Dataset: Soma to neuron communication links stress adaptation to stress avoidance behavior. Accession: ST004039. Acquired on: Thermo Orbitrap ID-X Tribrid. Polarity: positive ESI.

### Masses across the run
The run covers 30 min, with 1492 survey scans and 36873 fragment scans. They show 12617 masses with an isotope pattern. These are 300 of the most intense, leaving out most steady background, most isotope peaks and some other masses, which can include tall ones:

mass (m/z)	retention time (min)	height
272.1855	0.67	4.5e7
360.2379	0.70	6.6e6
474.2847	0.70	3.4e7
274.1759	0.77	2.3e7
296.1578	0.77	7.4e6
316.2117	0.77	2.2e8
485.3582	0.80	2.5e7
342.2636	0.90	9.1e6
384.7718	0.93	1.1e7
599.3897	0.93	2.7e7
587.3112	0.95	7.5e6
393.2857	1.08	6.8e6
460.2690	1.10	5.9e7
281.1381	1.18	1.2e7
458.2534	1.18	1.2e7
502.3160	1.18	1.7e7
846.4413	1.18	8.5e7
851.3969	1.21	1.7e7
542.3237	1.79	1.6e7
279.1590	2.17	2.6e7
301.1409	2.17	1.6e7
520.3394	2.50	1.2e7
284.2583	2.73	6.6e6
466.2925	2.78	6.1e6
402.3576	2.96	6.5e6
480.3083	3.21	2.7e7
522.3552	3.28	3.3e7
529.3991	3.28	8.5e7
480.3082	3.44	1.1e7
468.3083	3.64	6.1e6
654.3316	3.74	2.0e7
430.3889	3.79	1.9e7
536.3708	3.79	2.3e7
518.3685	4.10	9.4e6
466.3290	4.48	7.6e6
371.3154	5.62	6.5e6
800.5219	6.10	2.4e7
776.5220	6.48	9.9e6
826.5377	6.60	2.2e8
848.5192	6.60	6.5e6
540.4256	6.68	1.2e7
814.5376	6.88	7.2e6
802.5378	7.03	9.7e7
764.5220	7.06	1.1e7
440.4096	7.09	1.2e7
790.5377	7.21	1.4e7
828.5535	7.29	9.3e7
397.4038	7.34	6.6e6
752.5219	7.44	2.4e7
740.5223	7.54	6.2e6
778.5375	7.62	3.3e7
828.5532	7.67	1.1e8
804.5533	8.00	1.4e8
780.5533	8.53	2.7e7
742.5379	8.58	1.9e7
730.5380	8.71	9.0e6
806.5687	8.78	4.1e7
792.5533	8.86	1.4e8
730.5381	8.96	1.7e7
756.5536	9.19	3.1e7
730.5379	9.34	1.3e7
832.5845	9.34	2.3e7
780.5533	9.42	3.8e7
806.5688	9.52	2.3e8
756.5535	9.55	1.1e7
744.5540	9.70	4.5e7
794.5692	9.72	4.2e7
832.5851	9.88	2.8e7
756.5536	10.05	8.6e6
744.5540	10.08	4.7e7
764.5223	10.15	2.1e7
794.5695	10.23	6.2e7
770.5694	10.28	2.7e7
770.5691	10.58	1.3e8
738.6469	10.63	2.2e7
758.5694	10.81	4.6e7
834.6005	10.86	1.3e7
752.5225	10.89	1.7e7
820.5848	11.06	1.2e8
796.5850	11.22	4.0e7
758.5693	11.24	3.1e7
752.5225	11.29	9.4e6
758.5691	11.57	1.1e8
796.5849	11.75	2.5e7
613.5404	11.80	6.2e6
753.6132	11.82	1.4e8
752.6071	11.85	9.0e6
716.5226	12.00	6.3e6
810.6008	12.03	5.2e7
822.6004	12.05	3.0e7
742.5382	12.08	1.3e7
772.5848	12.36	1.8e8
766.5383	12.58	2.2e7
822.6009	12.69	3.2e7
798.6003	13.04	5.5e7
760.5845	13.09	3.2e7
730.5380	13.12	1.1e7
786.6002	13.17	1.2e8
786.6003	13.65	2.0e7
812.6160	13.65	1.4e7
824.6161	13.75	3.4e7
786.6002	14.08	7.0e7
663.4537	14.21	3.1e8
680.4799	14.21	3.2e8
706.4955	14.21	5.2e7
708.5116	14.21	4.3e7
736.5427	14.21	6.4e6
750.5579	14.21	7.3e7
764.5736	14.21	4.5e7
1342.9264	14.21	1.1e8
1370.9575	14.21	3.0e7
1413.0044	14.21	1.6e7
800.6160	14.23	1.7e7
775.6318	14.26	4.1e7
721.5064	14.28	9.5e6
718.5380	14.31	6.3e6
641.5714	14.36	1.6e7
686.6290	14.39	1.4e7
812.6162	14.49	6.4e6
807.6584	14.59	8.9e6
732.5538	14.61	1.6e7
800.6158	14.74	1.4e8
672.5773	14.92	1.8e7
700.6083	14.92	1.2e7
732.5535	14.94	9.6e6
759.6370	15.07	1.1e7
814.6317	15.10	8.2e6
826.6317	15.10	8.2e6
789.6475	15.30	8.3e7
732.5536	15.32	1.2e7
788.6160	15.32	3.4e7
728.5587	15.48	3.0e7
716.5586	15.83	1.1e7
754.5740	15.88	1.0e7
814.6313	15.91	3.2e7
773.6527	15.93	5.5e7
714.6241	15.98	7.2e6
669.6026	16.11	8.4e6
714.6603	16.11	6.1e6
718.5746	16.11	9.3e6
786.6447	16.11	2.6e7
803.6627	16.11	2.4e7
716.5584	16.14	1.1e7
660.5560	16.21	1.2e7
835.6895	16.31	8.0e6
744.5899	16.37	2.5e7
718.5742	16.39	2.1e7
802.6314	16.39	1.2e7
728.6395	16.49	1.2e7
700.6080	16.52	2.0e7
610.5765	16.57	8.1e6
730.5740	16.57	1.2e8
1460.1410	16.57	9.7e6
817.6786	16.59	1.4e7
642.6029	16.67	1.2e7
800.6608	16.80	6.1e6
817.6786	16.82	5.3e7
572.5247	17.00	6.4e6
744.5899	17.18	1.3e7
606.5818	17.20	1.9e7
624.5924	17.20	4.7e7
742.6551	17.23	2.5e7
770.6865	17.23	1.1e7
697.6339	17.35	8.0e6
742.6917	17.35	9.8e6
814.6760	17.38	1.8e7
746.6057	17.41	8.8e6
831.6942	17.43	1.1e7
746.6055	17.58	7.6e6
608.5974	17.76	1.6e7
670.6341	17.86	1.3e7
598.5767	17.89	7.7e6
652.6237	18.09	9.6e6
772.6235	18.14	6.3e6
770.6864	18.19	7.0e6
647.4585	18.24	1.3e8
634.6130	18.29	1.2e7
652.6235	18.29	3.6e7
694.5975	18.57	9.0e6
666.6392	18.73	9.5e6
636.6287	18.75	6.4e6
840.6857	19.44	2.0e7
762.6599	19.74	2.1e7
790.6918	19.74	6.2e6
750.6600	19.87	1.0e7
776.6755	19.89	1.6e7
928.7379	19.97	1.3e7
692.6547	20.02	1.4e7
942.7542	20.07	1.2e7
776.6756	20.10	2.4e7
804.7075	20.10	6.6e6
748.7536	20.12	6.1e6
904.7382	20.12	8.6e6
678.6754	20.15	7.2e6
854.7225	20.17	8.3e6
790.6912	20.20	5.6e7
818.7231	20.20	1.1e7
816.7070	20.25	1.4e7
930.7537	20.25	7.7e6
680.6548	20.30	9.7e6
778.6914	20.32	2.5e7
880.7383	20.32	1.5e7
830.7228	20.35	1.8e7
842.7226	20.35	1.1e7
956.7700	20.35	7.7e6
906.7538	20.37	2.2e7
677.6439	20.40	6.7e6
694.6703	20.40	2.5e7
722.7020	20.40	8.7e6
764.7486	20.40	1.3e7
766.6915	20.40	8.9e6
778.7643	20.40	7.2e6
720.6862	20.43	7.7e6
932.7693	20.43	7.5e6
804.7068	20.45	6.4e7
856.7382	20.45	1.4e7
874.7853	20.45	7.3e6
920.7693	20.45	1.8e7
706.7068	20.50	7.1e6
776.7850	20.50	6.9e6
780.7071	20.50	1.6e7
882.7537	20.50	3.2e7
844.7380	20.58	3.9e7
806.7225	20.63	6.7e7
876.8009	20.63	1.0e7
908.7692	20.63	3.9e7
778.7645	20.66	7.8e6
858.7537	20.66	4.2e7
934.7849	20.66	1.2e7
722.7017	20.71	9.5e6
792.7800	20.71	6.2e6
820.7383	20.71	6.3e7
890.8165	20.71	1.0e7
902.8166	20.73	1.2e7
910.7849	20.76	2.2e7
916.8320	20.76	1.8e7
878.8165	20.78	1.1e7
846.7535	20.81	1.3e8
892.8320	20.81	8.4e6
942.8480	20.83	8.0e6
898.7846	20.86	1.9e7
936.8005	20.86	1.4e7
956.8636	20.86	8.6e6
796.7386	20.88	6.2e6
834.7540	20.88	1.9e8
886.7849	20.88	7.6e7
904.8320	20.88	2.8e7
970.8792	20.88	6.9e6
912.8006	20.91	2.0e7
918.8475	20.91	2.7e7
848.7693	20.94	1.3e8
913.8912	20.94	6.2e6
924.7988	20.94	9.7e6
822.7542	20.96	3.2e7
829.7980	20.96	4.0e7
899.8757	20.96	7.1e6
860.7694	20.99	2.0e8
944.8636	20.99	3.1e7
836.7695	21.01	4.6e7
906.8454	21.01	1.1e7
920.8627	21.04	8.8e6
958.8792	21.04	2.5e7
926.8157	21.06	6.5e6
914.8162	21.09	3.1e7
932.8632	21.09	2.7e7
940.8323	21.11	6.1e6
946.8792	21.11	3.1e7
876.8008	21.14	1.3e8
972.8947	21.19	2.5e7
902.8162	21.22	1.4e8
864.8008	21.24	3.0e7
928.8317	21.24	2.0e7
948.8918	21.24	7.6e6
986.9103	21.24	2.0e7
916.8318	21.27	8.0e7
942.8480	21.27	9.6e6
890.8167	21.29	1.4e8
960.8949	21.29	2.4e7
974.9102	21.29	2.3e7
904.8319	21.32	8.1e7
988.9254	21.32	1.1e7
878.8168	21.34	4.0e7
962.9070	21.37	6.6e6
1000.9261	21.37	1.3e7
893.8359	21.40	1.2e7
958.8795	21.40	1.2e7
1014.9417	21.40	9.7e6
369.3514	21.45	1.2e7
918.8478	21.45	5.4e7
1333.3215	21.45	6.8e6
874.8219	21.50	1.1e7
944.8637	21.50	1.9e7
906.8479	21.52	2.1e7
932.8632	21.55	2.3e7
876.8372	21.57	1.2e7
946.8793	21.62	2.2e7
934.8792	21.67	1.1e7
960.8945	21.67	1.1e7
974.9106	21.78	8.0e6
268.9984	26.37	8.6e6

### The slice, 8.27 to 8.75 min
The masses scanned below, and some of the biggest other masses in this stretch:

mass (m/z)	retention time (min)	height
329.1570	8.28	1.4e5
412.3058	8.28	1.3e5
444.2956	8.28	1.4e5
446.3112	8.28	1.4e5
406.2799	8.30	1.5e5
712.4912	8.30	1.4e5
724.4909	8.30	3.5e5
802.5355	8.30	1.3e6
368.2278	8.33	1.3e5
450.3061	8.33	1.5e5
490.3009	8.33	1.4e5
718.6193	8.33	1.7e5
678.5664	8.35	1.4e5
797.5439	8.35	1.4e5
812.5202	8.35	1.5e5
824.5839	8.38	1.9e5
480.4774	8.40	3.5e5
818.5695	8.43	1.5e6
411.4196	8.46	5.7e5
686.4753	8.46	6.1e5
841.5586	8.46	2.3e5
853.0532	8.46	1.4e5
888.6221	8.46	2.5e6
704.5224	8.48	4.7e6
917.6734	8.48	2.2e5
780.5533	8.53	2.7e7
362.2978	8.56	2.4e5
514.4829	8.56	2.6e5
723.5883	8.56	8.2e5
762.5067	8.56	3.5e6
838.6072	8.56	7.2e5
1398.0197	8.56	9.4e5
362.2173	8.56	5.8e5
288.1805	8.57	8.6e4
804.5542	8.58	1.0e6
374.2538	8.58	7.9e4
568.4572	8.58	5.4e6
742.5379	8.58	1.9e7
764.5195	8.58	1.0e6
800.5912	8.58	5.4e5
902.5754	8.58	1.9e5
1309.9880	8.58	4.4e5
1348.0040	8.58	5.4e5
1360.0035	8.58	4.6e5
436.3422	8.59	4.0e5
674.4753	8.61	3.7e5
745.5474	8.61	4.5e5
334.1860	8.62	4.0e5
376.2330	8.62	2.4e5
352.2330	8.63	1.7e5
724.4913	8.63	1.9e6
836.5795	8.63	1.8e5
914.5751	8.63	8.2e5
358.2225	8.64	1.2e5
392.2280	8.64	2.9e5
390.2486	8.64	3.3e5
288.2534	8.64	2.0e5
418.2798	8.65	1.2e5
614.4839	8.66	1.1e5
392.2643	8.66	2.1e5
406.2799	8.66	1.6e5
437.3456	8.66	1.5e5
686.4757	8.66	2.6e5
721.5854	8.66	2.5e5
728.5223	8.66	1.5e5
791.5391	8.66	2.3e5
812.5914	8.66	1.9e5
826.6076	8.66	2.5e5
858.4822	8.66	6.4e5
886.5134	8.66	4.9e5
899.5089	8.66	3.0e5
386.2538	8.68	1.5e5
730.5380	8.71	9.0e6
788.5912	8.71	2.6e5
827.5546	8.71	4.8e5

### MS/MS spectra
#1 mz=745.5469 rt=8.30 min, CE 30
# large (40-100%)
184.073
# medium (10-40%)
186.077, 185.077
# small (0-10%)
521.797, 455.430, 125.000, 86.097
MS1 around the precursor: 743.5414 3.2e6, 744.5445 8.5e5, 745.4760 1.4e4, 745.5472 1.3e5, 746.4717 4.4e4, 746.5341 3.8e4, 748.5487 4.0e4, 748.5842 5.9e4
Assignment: Best ion formula, uncertain: C40H78N2O8P+. Another ion of the same compound would help confirm this.
Peak formulas, by exact mass: m/z 184.073 C5H15NO4P+

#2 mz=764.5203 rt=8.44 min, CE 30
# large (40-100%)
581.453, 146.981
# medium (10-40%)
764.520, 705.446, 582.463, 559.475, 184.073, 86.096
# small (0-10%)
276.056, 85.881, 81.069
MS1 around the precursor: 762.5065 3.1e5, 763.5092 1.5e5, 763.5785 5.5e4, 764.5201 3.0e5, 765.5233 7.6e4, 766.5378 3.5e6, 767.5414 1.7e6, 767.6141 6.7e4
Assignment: Ion C41H76NNaO8P+, likely [M+Na]+ of C41H76NO8P; structure open.
Peak formulas, by exact mass: m/z 764.520 precursor; m/z 705.446 C38H67NaO8P+ (C3H9N lost); m/z 559.475 C39H61NO+•; m/z 146.981 C2H5NaO4P+; m/z 86.096 C5H12N+; m/z 81.069 C6H9+

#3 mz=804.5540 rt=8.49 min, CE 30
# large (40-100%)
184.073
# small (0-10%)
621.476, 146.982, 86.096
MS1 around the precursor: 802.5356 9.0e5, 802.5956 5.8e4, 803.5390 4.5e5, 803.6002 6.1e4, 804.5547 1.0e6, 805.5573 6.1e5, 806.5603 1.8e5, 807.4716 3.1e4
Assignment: Lipid PC 38:7 (C46H78NO8P, [M+H]+); chains and positions are not fixed.
Peak formulas, by exact mass: m/z 184.073 C5H15NO4P+; m/z 86.096 C5H12N+

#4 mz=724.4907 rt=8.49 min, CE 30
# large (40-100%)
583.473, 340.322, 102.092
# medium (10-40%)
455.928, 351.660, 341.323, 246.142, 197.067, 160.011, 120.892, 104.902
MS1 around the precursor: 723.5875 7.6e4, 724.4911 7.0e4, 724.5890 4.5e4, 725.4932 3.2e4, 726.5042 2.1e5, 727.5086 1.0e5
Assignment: Level 3: PE 35:5 | C40H70NO8P | [M+H]+.
Peak formulas, by exact mass: m/z 102.092 C5H12NO+

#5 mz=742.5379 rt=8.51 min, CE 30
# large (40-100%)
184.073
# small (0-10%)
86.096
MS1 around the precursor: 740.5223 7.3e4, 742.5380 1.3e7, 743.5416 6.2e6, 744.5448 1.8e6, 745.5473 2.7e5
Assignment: Ion C41H77NO8P+, likely [M+H]+ of C41H76NO8P; structure open.
Peak formulas, by exact mass: m/z 184.073 C5H15NO4P+

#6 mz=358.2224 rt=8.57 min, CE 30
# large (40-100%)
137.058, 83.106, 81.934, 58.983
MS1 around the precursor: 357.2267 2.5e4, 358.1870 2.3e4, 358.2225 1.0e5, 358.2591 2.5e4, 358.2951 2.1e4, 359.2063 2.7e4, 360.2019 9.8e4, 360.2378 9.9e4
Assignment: Best ion formula, uncertain: C18H32NO6+. Another ion of the same compound would help confirm this. Much of the strong signal is not assigned to this ion.

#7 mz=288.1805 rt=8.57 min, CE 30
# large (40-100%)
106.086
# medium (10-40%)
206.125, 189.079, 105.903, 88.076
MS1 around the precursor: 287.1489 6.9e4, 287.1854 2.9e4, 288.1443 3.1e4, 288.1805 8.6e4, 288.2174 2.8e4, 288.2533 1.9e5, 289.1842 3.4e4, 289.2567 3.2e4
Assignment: Small ions: 106.086 C4H12NO2+, 88.076 C4H10NO+. The spectrum may be mixed.

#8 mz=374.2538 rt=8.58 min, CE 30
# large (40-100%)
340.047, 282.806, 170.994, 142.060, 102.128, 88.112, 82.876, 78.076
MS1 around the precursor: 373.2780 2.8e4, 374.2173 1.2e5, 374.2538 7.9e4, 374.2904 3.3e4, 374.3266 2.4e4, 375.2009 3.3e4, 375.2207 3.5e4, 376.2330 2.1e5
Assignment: Best ion formula, uncertain: C19H36NO6+. This scan alone may not settle the call. Much of the strong signal is not assigned to this ion. The spectrum may be mixed.

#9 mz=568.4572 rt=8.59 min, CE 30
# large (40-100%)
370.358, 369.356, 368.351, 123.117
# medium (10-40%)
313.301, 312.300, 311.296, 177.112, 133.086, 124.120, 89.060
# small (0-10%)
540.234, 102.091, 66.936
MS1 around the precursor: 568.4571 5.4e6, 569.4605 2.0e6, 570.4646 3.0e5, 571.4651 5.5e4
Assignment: Best ion formula, uncertain: C33H62NO6+.

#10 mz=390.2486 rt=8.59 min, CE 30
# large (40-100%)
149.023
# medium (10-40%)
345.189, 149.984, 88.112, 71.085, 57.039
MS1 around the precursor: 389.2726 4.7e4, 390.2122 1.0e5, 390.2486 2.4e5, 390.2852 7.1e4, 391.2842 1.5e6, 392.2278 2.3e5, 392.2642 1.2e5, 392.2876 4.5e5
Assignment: Small ions: 88.112 C5H14N+, 71.085 C5H11+.

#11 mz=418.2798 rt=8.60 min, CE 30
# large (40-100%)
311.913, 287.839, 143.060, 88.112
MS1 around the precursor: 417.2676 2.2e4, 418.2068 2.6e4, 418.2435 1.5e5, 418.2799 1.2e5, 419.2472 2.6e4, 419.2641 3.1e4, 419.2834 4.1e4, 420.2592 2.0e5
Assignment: Best ion formula, uncertain: C21H40NO7+. This scan alone may not settle the call. Much of the strong signal is not assigned to this ion. The spectrum may be mixed.

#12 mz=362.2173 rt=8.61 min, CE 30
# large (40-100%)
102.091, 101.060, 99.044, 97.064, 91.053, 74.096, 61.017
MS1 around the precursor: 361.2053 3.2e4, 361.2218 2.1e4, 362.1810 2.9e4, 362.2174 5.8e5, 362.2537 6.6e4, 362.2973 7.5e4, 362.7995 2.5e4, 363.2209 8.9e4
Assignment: Best ion formula, uncertain: C17H32NO7+.
Ranked candidates for C17H28O7 [M+NH4]+: 26% [6-oxo-6-(2-prop-2-enoyloxyethoxy)hexyl] 6-hydroxyhexanoate, C=CC(=O)OCCOC(=O)CCCCCOC(=O)CCCCCO; 74% something else
Peak formulas, by exact mass: m/z 102.091 C5H12NO+; m/z 101.060 C5H9O2+; m/z 99.044 C5H7O2+; m/z 97.064 C6H9O+; m/z 91.053 C7H7+; m/z 74.096 C4H12N+

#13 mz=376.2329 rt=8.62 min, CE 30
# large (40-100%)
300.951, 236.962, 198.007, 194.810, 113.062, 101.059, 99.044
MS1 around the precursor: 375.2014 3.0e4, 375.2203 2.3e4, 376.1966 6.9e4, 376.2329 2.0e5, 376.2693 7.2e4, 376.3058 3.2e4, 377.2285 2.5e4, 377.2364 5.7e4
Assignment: Best ion formula, uncertain: C18H34NO7+. This scan alone may not settle the call. Much of the strong signal is not assigned to this ion.

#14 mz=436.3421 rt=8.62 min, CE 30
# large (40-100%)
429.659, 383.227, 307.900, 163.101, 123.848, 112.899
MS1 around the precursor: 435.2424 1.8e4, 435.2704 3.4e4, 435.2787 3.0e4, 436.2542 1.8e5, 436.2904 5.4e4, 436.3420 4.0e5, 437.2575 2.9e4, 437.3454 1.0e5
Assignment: The ion is C26H46NO4+. This scan alone may not settle the call. Much of the strong signal is not assigned to this ion.

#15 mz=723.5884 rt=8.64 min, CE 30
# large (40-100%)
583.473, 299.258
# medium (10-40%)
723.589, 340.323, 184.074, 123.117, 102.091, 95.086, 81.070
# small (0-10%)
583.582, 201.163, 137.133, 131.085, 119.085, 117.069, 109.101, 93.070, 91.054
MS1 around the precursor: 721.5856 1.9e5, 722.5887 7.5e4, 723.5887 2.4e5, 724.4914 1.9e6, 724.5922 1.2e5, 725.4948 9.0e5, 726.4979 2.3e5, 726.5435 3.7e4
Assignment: Best ion formula, uncertain: C42H79N2O7+. This scan alone may not settle the call.

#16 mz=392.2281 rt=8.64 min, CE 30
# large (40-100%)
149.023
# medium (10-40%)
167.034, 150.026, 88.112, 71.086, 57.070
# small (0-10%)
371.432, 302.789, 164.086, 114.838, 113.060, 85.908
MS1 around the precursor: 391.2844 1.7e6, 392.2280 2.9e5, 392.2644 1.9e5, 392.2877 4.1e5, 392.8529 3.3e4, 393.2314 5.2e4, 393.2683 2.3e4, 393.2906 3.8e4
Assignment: Best ion formula, uncertain: C18H34NO8+. Another ion of the same compound would help confirm this. The spectrum may be mixed.
Peak formulas, by exact mass: m/z 167.034 C8H7O4+; m/z 149.023 C8H5O3+; m/z 113.060 C6H9O2+; m/z 88.112 C5H14N+; m/z 71.086 C5H11+; m/z 57.070 C4H9+

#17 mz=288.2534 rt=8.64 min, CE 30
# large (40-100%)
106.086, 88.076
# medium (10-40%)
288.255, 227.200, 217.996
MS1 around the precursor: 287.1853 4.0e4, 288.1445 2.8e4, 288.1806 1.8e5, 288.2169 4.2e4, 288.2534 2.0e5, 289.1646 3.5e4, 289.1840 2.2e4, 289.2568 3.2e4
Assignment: [M+H]+ of C16H33NO3: Lauryl diethanolamide, CCCCCCCCCCCC(=O)N(CCO)CCO, or an isomer much like it.
Ranked candidates for C16H33NO3 [M+H]+: 16% Lauryl diethanolamide, CCCCCCCCCCCC(=O)N(CCO)CCO; 84% something else
Peak formulas, by exact mass: m/z 288.255 precursor; m/z 227.200 C14H27O2+ (C2H7NO lost); m/z 106.086 C4H12NO2+ (C12H22O lost); m/z 88.076 C4H10NO+

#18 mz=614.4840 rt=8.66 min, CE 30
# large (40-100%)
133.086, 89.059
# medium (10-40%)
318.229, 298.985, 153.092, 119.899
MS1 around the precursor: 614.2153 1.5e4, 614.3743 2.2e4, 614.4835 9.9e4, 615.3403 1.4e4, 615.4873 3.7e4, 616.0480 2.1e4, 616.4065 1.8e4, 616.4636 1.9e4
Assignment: Best ion formula, uncertain: C31H68NO10+.
Ranked candidates for C31H64O10 [M+NH4]+: 20% CCCCCCCCCCCCCOCCOCCOCCOCCOCCOCCOCCOCCOCCO; 80% something else
Peak formulas, by exact mass: m/z 133.086 C6H13O3+; m/z 89.059 C4H9O2+

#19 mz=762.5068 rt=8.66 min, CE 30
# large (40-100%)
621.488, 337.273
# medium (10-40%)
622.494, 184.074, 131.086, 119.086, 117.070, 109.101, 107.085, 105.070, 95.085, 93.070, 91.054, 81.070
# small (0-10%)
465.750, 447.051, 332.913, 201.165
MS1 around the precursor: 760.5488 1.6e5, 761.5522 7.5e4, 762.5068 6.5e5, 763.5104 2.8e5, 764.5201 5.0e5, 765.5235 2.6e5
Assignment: The ion is C43H73NO8P+.
Peak formulas, by exact mass: m/z 621.488 C41H65O4+ (C2H8NO4P lost); m/z 337.273 C21H37O3+; m/z 184.074 C5H15NO4P+; m/z 131.086 C10H11+; m/z 119.086 C9H11+; m/z 117.070 C9H9+; m/z 109.101 C8H13+; m/z 107.085 C8H11+; m/z 105.070 C8H9+; m/z 95.085 C7H11+; m/z 93.070 C7H9+; m/z 91.054 C7H7+; m/z 81.070 C6H9+

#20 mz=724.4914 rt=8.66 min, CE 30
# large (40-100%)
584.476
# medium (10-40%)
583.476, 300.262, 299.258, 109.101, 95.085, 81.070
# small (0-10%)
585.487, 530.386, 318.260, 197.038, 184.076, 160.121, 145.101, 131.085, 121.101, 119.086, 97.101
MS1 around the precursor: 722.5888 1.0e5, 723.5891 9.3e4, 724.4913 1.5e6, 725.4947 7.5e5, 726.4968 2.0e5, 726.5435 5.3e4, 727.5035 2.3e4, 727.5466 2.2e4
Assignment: The ion is C40H71NO8P+.

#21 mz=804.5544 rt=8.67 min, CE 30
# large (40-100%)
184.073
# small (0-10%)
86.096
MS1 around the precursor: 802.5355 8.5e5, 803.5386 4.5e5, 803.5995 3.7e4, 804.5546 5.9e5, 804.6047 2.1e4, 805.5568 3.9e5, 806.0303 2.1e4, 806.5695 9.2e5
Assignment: Lipid PC 38:7 (C46H78NO8P, [M+H]+); chains and positions are not fixed.
Peak formulas, by exact mass: m/z 184.073 C5H15NO4P+

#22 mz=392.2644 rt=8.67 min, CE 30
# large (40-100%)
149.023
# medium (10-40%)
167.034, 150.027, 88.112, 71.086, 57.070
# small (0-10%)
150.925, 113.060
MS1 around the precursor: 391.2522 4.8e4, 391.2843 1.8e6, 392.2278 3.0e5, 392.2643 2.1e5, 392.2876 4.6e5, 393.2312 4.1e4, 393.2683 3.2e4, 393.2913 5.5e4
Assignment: Best ion formula, uncertain: C19H38NO7+. Another ion of the same compound would help confirm this. The spectrum may be mixed.
Peak formulas, by exact mass: m/z 167.034 C8H7O4+; m/z 149.023 C8H5O3+; m/z 113.060 C6H9O2+; m/z 88.112 C5H14N+; m/z 71.086 C5H11+; m/z 57.070 C4H9+

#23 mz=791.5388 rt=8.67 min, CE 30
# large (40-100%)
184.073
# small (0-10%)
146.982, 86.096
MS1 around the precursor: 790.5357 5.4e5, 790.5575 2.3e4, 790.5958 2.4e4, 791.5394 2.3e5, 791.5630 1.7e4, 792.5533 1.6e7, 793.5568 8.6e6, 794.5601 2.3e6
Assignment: Best ion formula, uncertain: C43H78NNaO8P+. The selected precursor is its M+1 isotope peak.

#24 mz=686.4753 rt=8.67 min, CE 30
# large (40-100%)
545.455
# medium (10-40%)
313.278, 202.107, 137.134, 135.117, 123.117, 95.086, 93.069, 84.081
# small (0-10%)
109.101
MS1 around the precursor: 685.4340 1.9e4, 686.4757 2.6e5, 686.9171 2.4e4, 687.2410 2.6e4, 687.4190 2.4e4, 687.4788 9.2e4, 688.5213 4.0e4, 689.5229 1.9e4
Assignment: phosphatidylethanolamine; PE 32:3; C37H68NO8P; [M+H]+. Sum composition; the individual chains are not resolved.
Peak formulas, by exact mass: m/z 545.455 C35H61O4+ (C2H8NO4P lost); m/z 202.107 C9H16NO4+; m/z 135.117 C10H15+; m/z 123.117 C9H15+; m/z 109.101 C8H13+; m/z 95.086 C7H11+; m/z 93.069 C7H9+; m/z 84.081 C5H10N+

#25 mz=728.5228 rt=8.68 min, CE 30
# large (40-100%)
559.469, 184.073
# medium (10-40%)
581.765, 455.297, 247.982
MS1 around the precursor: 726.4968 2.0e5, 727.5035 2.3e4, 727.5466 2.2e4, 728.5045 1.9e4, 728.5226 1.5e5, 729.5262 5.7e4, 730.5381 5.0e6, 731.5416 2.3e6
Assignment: [M+H]+ of PC 32:3, C40H74NO8P (rule-based lipid annotation). Only the total of carbons and double bonds is known.
Peak formulas, by exact mass: m/z 559.469 C36H63O4+ (C4H12NO4P lost); m/z 184.073 C5H15NO4P+

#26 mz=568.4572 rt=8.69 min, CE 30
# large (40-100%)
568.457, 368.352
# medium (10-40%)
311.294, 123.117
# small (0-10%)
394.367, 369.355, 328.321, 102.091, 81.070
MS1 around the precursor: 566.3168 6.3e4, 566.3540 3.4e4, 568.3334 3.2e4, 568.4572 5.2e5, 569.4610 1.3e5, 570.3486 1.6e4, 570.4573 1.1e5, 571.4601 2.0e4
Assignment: Best ion formula, uncertain: C33H62NO6+.
Peak formulas, by exact mass: m/z 568.457 precursor; m/z 394.367 C25H48NO2+ (C8H14O4 lost); m/z 368.352 C23H46NO2+; m/z 311.294 C20H39O2+; m/z 123.117 C9H15+; m/z 102.091 C5H12NO+

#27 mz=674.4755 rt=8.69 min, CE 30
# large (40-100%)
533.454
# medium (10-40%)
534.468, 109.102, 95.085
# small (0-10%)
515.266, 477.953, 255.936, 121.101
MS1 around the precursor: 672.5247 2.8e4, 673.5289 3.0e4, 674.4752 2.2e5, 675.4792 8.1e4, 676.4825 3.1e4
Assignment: Fragments are those of a phosphatidylethanolamine. Mass fits PE 31:2, C36H68NO8P, as [M+H]+.
Peak formulas, by exact mass: m/z 533.454 C34H61O4+ (C2H8NO4P lost); m/z 121.101 C9H13+; m/z 109.102 C8H13+; m/z 95.085 C7H11+

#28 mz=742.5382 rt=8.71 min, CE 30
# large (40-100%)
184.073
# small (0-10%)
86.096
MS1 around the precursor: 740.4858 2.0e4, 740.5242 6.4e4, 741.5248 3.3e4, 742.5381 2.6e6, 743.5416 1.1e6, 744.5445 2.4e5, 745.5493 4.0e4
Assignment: Ion C41H77NO8P+, likely [M+H]+ of C41H76NO8P; structure open.
Peak formulas, by exact mass: m/z 184.073 C5H15NO4P+

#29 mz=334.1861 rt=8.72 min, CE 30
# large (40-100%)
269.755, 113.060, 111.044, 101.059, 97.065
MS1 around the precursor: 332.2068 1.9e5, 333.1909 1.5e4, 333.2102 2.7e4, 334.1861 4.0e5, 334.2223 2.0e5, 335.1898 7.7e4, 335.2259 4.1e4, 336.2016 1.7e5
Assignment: Best ion formula, uncertain: C15H28NO7+.
Peak formulas, by exact mass: m/z 113.060 C6H9O2+; m/z 111.044 C6H7O2+; m/z 101.059 C5H9O2+; m/z 97.065 C6H9O+

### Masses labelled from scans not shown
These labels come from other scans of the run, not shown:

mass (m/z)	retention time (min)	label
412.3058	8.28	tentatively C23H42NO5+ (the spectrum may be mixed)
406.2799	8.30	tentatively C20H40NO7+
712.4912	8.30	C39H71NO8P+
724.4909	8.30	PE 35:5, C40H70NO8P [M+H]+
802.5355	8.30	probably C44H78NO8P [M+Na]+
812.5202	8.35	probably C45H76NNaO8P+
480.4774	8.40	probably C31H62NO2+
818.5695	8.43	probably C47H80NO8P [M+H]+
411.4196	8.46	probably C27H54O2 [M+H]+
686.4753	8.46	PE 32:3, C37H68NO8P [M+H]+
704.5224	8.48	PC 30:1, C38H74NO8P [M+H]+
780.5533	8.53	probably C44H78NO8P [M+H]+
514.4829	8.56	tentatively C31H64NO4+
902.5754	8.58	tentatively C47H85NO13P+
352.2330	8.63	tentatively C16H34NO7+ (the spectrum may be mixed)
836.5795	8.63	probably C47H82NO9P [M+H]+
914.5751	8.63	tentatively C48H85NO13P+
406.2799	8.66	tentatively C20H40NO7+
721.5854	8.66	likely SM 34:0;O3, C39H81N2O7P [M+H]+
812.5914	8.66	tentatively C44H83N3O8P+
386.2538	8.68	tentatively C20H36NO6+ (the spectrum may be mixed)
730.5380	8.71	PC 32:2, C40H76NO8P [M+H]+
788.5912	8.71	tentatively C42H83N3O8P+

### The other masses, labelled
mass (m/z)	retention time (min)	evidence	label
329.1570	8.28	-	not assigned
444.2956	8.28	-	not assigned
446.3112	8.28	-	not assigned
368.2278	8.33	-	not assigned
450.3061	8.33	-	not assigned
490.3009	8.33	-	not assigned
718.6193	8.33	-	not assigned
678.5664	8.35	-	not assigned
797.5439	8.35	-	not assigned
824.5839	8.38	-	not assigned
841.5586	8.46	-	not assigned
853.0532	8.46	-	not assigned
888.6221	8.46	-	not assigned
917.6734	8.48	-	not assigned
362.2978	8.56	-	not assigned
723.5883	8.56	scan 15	tentatively C42H79N2O7+
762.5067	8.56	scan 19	C43H73NO8P+
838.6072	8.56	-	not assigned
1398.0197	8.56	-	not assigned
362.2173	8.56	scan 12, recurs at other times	tentatively C17H32NO7+ (perhaps background, or a peak's tail)
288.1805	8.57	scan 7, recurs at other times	not assigned (perhaps background, or a peak's tail)
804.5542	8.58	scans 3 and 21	PC 38:7, C46H78NO8P [M+H]+
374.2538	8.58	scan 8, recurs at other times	tentatively C19H36NO6+ (the spectrum may be mixed) (perhaps background, or a peak's tail)
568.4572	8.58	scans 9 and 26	tentatively C33H62NO6+
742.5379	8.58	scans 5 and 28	probably C41H76NO8P [M+H]+
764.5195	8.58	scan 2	probably C41H76NO8P [M+Na]+
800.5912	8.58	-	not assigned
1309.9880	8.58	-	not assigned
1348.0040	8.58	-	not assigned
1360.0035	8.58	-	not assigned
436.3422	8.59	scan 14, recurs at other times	probably C26H46NO4+ (the spectrum may be mixed) (perhaps background, or a peak's tail)
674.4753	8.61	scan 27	PE 31:2, C36H68NO8P [M+H]+
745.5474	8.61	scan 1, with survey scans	probably an isotope peak of 742.5379, and not the ion that its scan alone suggests
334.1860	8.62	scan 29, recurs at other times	tentatively C15H28NO7+ (perhaps background, or a peak's tail)
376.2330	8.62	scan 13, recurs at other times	tentatively C18H34NO7+ (the spectrum may be mixed) (perhaps background, or a peak's tail)
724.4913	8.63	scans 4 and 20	PE 35:5, C40H70NO8P [M+H]+
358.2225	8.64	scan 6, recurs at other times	tentatively C18H32NO6+ (the spectrum may be mixed) (perhaps background, or a peak's tail)
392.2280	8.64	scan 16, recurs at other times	tentatively C18H34NO8+ (the spectrum may be mixed) (perhaps background, or a peak's tail)
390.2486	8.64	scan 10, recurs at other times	not assigned (perhaps background, or a peak's tail)
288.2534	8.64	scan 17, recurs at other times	Lauryl diethanolamide or an isomer, C16H33NO3 [M+H]+, usually a lab contaminant (perhaps background, or a peak's tail)
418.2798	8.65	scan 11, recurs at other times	tentatively C21H40NO7+ (the spectrum may be mixed) (perhaps background, or a peak's tail)
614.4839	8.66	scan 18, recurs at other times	tentatively C31H68NO10+ (perhaps background, or a peak's tail)
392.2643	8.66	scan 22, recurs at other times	tentatively C19H38NO7+ (the spectrum may be mixed) (perhaps background, or a peak's tail)
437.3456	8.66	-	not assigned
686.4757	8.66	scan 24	PE 32:3, C37H68NO8P [M+H]+
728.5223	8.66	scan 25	PC 32:3, C40H74NO8P [M+H]+
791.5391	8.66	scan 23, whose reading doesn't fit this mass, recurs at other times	not assigned (perhaps background, or a peak's tail)
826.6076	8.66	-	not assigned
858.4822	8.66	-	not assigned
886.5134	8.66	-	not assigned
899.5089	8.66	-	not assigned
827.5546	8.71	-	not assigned